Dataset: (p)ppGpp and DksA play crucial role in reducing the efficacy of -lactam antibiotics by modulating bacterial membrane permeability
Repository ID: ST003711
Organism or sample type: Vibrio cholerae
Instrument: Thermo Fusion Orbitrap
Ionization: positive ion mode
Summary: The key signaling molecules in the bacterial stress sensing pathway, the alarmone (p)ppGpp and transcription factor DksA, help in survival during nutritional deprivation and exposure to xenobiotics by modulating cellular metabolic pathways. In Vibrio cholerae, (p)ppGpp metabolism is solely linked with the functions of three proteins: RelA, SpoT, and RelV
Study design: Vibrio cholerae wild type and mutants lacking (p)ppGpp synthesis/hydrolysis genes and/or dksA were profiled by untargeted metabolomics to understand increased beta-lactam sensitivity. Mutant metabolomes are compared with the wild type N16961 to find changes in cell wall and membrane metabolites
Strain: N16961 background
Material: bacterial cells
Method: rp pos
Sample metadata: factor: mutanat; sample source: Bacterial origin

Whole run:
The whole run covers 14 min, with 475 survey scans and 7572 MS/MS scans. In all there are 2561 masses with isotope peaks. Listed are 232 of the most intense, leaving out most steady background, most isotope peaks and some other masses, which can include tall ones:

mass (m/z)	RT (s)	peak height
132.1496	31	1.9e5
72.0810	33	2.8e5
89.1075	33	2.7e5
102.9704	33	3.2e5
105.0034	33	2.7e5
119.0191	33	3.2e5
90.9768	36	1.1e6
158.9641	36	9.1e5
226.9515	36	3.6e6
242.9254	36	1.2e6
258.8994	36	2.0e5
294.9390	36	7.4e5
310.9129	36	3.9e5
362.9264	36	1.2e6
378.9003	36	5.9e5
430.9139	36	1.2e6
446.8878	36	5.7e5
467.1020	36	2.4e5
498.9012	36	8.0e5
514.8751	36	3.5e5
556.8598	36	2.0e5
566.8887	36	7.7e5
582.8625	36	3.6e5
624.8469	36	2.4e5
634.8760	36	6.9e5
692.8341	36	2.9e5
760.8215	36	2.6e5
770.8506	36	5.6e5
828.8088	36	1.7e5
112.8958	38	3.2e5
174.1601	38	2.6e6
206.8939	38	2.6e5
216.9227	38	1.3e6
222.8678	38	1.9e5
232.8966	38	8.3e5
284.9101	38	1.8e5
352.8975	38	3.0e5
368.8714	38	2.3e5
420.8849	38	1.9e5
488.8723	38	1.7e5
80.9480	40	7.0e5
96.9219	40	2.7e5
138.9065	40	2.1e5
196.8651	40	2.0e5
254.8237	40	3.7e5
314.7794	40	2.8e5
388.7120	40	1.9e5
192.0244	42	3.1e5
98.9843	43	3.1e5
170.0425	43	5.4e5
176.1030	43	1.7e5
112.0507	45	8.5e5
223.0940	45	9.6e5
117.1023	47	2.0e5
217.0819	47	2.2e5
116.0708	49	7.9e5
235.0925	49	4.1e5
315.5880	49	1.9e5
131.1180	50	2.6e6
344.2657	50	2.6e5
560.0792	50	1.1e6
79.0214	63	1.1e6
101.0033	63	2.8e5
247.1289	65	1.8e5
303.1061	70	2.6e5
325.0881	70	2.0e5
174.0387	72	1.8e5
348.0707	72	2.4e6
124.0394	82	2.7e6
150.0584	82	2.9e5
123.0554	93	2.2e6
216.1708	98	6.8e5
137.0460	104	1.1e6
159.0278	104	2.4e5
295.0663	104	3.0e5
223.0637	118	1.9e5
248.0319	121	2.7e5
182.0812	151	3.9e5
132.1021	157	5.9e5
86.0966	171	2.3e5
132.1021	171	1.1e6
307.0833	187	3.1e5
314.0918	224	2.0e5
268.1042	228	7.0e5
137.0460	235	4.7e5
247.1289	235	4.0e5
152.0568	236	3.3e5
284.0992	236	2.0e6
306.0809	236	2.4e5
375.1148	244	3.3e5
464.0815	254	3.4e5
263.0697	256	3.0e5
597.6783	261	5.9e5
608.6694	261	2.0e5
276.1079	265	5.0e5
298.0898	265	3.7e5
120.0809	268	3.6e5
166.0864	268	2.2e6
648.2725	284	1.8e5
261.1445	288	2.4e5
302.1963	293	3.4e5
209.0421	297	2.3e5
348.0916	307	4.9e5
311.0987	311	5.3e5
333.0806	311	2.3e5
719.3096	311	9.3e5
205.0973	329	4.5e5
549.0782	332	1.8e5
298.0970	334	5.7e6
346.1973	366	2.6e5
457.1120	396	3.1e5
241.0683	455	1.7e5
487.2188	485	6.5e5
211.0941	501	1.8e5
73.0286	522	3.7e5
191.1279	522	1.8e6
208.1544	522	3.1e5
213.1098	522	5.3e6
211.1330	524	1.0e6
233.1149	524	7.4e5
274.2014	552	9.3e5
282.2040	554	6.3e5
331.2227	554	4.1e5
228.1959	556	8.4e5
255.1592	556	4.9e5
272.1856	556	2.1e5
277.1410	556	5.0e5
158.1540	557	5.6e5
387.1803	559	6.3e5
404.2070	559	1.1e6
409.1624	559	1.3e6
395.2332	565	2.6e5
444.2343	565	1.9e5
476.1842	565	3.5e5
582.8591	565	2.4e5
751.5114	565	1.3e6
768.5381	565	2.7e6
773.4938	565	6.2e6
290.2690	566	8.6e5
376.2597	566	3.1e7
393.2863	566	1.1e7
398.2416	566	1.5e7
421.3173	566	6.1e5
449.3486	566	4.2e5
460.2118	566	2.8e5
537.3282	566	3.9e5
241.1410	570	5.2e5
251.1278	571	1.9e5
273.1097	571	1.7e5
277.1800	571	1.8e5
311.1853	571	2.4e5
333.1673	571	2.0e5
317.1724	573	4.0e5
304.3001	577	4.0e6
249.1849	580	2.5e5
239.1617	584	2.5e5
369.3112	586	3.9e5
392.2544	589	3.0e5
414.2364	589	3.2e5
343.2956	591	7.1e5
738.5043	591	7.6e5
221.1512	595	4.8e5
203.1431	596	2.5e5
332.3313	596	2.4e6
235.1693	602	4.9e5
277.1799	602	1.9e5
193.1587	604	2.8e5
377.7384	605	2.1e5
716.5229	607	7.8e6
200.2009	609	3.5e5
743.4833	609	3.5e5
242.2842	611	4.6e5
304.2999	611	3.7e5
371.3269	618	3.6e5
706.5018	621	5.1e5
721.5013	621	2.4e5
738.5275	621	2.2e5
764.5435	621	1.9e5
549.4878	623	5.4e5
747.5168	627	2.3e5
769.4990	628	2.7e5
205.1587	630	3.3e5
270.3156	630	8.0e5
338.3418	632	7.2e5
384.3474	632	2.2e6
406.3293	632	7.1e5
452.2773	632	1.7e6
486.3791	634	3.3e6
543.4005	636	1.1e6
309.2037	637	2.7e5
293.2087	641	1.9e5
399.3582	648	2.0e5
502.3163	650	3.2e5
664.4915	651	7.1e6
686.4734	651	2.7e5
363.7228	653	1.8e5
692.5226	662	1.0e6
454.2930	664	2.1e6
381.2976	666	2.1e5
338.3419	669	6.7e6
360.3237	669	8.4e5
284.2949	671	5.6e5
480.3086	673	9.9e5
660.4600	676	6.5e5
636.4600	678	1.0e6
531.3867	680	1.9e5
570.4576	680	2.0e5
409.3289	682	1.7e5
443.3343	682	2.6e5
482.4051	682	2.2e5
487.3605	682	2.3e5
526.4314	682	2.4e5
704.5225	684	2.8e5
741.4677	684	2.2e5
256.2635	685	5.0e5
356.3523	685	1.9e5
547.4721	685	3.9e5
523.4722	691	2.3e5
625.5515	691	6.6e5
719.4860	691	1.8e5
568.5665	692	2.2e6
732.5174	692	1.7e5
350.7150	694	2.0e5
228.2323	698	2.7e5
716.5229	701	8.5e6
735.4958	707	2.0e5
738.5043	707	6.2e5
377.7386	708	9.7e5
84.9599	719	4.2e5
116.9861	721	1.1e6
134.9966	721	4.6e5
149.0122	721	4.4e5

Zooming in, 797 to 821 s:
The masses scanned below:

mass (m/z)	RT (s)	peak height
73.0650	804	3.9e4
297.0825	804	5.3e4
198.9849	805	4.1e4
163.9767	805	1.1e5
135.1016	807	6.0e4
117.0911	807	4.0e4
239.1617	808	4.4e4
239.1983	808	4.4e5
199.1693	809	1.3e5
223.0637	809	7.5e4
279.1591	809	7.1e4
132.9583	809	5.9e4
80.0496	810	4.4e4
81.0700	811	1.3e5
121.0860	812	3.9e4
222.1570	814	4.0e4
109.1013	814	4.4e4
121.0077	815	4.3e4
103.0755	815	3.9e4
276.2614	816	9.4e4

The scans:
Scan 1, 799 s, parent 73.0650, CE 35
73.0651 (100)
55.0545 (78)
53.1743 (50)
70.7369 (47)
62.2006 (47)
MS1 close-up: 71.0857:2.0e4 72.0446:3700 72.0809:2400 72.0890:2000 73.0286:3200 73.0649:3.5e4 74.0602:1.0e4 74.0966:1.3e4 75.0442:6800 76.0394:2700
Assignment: Composition C4H9O+; not identified further. This scan alone may not settle the call.

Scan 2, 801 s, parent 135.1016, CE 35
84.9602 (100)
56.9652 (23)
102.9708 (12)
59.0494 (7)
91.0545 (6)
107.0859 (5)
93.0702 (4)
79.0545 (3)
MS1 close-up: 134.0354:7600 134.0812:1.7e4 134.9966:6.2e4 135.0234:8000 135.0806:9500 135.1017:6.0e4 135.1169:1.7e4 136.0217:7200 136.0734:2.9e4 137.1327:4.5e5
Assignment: Ion formula probably C6H15O3+. Much of the strong signal is not assigned to this ion. The spectrum may be mixed.

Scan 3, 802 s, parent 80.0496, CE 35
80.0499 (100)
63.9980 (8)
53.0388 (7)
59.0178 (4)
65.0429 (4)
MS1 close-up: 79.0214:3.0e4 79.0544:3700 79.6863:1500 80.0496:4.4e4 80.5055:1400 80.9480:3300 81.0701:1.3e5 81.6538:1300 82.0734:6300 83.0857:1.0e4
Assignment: Ion formula probably C5H6N+.

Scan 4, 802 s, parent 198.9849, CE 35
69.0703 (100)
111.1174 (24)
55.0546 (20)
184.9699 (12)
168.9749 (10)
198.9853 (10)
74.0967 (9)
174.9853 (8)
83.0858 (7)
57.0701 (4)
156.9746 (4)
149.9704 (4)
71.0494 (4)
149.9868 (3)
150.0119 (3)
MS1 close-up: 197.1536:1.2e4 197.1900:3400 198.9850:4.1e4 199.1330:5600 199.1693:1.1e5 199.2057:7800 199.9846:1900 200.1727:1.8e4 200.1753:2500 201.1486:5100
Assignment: No formula scored well. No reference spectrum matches. The spectrum may be mixed.

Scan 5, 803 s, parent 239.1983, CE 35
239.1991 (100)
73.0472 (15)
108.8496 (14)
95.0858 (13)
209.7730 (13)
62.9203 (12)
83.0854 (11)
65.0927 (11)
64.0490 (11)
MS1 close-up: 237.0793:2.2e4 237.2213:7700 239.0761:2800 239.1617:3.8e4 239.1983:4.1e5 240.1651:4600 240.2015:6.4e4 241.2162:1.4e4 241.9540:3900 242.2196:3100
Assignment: Likely siloxane background ion. This scan alone may not settle the call. Estimated probability 0.93.

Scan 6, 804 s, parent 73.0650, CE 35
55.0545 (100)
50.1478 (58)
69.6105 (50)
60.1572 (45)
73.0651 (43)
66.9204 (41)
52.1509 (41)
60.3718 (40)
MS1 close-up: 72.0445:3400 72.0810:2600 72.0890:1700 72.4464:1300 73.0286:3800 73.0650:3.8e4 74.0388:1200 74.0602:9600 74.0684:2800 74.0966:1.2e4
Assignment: Composition C4H9O+; not identified further. This scan alone may not settle the call. Much of the strong signal is not assigned to this ion.

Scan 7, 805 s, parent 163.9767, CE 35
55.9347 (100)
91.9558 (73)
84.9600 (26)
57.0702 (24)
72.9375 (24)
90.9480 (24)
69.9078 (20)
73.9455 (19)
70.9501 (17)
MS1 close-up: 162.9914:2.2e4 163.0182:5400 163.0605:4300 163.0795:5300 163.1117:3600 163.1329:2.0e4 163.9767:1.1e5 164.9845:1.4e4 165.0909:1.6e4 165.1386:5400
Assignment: Likely inorganic or metal-containing ion. Estimated probability 0.80.

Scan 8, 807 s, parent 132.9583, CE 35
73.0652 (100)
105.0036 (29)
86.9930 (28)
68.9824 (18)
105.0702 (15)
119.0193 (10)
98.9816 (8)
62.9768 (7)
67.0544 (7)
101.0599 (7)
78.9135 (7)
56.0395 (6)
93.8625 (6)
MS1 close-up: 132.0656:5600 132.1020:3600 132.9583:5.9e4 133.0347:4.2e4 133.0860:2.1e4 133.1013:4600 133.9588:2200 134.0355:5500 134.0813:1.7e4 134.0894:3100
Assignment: No formula scored well. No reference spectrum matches. The spectrum may be mixed.

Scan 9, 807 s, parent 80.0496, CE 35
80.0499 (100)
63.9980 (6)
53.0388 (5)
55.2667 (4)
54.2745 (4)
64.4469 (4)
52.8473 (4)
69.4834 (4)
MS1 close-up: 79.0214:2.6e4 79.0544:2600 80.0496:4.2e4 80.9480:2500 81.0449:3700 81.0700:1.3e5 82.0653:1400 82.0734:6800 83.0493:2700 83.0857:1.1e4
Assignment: Ion formula probably C5H6N+.

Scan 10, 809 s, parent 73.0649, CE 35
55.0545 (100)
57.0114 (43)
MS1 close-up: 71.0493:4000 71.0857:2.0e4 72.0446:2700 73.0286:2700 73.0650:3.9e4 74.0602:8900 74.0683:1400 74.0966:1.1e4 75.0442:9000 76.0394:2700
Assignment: Composition C4H9O+; not identified further. Estimated probability 0.96.
Assigned peaks: 55.0545 C4H7+
Structure candidates for C4H8O [M+H]+, most likely first: 2-methylpropanal, CC(C)C=O (0.14); Butanone, CCC(C)=O (0.07); Butanal, CCCC=O (0.04); other (0.75)

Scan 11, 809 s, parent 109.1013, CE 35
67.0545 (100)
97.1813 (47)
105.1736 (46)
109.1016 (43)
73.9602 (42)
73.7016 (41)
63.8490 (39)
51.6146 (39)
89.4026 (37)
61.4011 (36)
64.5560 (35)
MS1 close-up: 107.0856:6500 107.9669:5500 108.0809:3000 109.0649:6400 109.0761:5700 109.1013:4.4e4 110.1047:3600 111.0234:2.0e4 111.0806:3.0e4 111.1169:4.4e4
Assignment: Composition C8H13+; not identified further. This scan alone may not settle the call. Much of the strong signal is not assigned to this ion.

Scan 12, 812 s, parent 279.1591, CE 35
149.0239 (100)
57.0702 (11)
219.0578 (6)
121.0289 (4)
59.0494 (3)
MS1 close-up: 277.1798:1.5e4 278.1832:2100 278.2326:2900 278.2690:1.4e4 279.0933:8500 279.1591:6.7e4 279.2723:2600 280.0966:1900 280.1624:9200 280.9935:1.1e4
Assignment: [M+H]+ of C16H22O4; probably Dibutyl phthalate, CCCCOC(=O)c1ccccc1C(=O)OCCCC or a near isomer. Estimated probability 0.81. Class: Benzene and substituted derivatives.
Assigned peaks: 57.0702 C4H9+; 121.0289 C7H5O2+; 149.0239 C8H5O3+

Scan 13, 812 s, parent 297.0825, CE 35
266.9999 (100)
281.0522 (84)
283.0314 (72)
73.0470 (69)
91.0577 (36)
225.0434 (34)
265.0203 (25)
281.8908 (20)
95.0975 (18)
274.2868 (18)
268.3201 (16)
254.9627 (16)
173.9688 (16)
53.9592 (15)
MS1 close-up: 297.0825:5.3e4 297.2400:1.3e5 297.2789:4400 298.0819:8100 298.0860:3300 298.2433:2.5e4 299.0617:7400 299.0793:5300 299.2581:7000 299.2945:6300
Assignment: Probably not a sample metabolite as such: iron adduct ion, FeC10H25O4S+. Estimated probability 0.68. The spectrum may be mixed.

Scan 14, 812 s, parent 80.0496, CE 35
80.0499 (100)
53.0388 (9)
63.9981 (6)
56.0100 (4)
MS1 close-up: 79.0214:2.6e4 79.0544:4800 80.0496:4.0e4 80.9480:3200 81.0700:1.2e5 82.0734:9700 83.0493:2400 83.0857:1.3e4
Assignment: Composition C5H6N+; not identified further. This scan alone may not settle the call.

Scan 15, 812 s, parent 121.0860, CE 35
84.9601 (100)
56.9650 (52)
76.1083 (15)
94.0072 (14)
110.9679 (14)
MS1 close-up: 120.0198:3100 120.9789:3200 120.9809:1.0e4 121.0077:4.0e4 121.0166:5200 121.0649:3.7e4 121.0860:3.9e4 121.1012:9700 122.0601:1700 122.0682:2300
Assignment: Ion formula probably C5H13O3+. Much of the strong signal is not assigned to this ion. The spectrum may be mixed.

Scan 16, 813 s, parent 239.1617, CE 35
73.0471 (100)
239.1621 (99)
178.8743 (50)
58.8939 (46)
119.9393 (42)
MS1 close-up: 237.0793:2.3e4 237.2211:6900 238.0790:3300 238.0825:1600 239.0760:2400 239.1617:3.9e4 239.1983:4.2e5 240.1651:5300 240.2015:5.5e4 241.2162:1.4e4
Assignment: Likely siloxane background ion. This scan alone may not settle the call. Estimated probability 0.93. The spectrum may be mixed.

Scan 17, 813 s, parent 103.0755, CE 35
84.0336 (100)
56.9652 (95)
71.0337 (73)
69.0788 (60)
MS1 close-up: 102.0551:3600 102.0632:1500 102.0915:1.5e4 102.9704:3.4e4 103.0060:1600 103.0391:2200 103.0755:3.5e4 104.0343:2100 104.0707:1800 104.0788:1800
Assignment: Ion C5H11O2+, likely [M+H]+ of C5H10O2; structure open. Much of the strong signal is not assigned to this ion. The spectrum may be mixed.

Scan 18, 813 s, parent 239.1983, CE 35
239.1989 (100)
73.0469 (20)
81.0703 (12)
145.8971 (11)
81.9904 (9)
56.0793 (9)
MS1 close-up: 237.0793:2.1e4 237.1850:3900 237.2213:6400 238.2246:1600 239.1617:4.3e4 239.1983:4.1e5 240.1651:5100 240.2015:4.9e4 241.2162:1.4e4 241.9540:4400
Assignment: Likely siloxane background ion. This scan alone may not settle the call. Estimated probability 0.93.

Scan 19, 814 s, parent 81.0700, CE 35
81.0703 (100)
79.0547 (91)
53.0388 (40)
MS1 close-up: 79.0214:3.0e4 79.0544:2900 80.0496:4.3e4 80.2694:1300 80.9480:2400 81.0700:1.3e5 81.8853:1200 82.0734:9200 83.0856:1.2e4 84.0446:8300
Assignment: Composition C6H9+; not identified further.

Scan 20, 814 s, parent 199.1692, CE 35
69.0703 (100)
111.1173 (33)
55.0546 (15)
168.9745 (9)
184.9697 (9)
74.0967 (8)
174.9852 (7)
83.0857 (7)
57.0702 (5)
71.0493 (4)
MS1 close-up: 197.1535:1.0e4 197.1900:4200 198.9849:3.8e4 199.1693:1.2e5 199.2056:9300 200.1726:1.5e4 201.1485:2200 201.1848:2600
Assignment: Ion C12H23O2+, likely [M+H]+ of C12H22O2; structure open. Estimated probability 0.86.
Assigned peaks: 55.0546 C4H7+; 57.0702 C4H9+; 69.0703 C5H9+; 83.0857 C6H11+; 111.1173 C8H15+

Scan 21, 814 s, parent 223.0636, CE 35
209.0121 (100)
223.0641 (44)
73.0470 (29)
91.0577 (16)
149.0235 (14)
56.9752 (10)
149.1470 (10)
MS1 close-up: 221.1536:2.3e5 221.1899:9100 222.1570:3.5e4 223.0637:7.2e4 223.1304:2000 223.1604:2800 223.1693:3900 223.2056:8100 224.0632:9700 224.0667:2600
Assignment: Likely metal adduct ion. Estimated probability 0.55.

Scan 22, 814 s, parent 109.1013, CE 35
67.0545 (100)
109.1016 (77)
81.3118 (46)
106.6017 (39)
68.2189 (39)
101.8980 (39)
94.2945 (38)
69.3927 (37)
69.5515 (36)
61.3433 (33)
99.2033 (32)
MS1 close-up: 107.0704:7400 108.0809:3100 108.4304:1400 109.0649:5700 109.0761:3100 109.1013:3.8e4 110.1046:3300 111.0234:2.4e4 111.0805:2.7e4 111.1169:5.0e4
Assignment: Composition C8H13+; not identified further. This scan alone may not settle the call. Much of the strong signal is not assigned to this ion.

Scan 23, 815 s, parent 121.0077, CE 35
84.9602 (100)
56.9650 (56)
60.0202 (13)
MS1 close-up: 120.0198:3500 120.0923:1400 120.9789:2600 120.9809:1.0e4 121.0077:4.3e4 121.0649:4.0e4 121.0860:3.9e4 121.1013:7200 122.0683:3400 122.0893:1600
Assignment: Probably not a sample metabolite as such: calcium adduct ion, CaC4H5N2+. This scan alone may not settle the call. Estimated probability 0.90. The spectrum may be mixed.

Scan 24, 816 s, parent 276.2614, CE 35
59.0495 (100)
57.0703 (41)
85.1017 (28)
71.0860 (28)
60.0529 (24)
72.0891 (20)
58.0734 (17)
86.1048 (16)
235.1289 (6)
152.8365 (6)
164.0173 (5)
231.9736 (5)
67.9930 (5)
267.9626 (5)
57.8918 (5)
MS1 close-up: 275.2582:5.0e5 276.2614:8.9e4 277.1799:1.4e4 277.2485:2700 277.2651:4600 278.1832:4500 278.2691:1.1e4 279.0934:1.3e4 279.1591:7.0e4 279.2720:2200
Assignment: Ion C16H35O3+, likely [M+H]+ of C16H34O3; structure open. The selected precursor is its M+1 isotope peak. Estimated probability 0.92.

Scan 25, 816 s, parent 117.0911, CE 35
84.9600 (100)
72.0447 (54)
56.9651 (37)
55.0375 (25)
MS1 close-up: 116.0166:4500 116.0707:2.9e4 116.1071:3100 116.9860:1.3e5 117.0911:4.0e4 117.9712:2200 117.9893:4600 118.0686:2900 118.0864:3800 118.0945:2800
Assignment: Ion C6H13O2+, likely [M+H]+ of C6H12O2; structure open. Much of the strong signal is not assigned to this ion. The spectrum may be mixed.

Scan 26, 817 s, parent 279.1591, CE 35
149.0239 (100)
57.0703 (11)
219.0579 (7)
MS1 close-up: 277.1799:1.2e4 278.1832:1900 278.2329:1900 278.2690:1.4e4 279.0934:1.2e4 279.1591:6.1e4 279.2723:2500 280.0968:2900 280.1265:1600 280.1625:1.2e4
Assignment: [M+H]+ of C16H22O4; probably Dibutyl phthalate, CCCCOC(=O)c1ccccc1C(=O)OCCCC or a near isomer. Estimated probability 0.82. Class: Benzene and substituted derivatives.
Assigned peaks: 57.0703 C4H9+; 149.0239 C8H5O3+

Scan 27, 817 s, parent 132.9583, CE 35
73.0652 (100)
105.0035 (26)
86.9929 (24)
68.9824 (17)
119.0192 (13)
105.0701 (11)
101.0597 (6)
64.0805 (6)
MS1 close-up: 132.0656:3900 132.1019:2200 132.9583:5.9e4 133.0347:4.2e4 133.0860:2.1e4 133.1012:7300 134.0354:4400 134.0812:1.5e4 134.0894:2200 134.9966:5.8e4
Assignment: No formula scored well. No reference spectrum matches. The spectrum may be mixed.

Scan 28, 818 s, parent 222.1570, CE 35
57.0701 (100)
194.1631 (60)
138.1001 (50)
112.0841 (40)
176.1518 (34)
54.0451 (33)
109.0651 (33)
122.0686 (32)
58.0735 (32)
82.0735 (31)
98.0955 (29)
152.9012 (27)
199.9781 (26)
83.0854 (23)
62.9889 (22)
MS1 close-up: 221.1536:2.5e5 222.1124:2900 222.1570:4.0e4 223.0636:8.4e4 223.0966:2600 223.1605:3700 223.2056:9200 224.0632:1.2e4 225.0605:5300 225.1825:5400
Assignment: Composition C14H21O2+; not identified further. The selected precursor is its M+1 isotope peak.

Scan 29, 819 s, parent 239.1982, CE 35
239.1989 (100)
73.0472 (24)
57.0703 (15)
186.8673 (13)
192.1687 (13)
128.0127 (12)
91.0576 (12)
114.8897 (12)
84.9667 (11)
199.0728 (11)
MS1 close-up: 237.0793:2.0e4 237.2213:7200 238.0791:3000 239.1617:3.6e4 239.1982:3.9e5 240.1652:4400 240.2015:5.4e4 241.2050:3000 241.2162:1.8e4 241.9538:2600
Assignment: Likely siloxane background ion. This scan alone may not settle the call. Estimated probability 0.93.

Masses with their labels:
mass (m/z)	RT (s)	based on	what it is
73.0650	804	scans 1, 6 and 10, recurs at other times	probably C4H9O+ (perhaps background, or a peak's tail)
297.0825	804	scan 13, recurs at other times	probably an iron adduct ion (perhaps background, or a peak's tail)
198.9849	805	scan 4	unknown
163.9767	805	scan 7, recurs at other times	probably an inorganic or metal-containing ion (perhaps background, or a peak's tail)
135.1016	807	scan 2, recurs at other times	tentatively C6H15O3+ (the spectrum may be mixed) (perhaps background, or a peak's tail)
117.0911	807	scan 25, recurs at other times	probably C6H12O2 [M+H]+ (the spectrum may be mixed) (perhaps background, or a peak's tail)
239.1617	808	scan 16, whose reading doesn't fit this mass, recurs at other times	unknown (perhaps background, or a peak's tail)
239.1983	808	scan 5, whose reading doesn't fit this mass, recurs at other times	unknown (perhaps background, or a peak's tail)
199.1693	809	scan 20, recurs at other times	probably C12H22O2 [M+H]+ (perhaps background, or a peak's tail)
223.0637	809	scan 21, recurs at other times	probably a metal adduct ion (perhaps background, or a peak's tail)
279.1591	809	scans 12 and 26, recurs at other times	likely Dibutyl phthalate or an isomer, C16H22O4 [M+H]+, usually a lab contaminant (perhaps background, or a peak's tail)
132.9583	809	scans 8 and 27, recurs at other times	unknown (perhaps background, or a peak's tail)
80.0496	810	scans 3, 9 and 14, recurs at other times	tentatively C5H6N+ (perhaps background, or a peak's tail)
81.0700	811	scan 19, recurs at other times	probably C6H9+ (perhaps background, or a peak's tail)
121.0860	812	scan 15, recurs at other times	tentatively C5H13O3+ (the spectrum may be mixed) (perhaps background, or a peak's tail)
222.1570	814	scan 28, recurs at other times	perhaps an isotope peak of C14H21O2+ (perhaps background, or a peak's tail)
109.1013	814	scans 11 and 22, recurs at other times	probably C8H13+ (the spectrum may be mixed) (perhaps background, or a peak's tail)
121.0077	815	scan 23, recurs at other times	probably a calcium adduct ion (perhaps background, or a peak's tail)
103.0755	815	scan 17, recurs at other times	probably C5H10O2 [M+H]+ (the spectrum may be mixed) (perhaps background, or a peak's tail)
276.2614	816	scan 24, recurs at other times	perhaps an isotope peak of C16H35O3+ (perhaps background, or a peak's tail)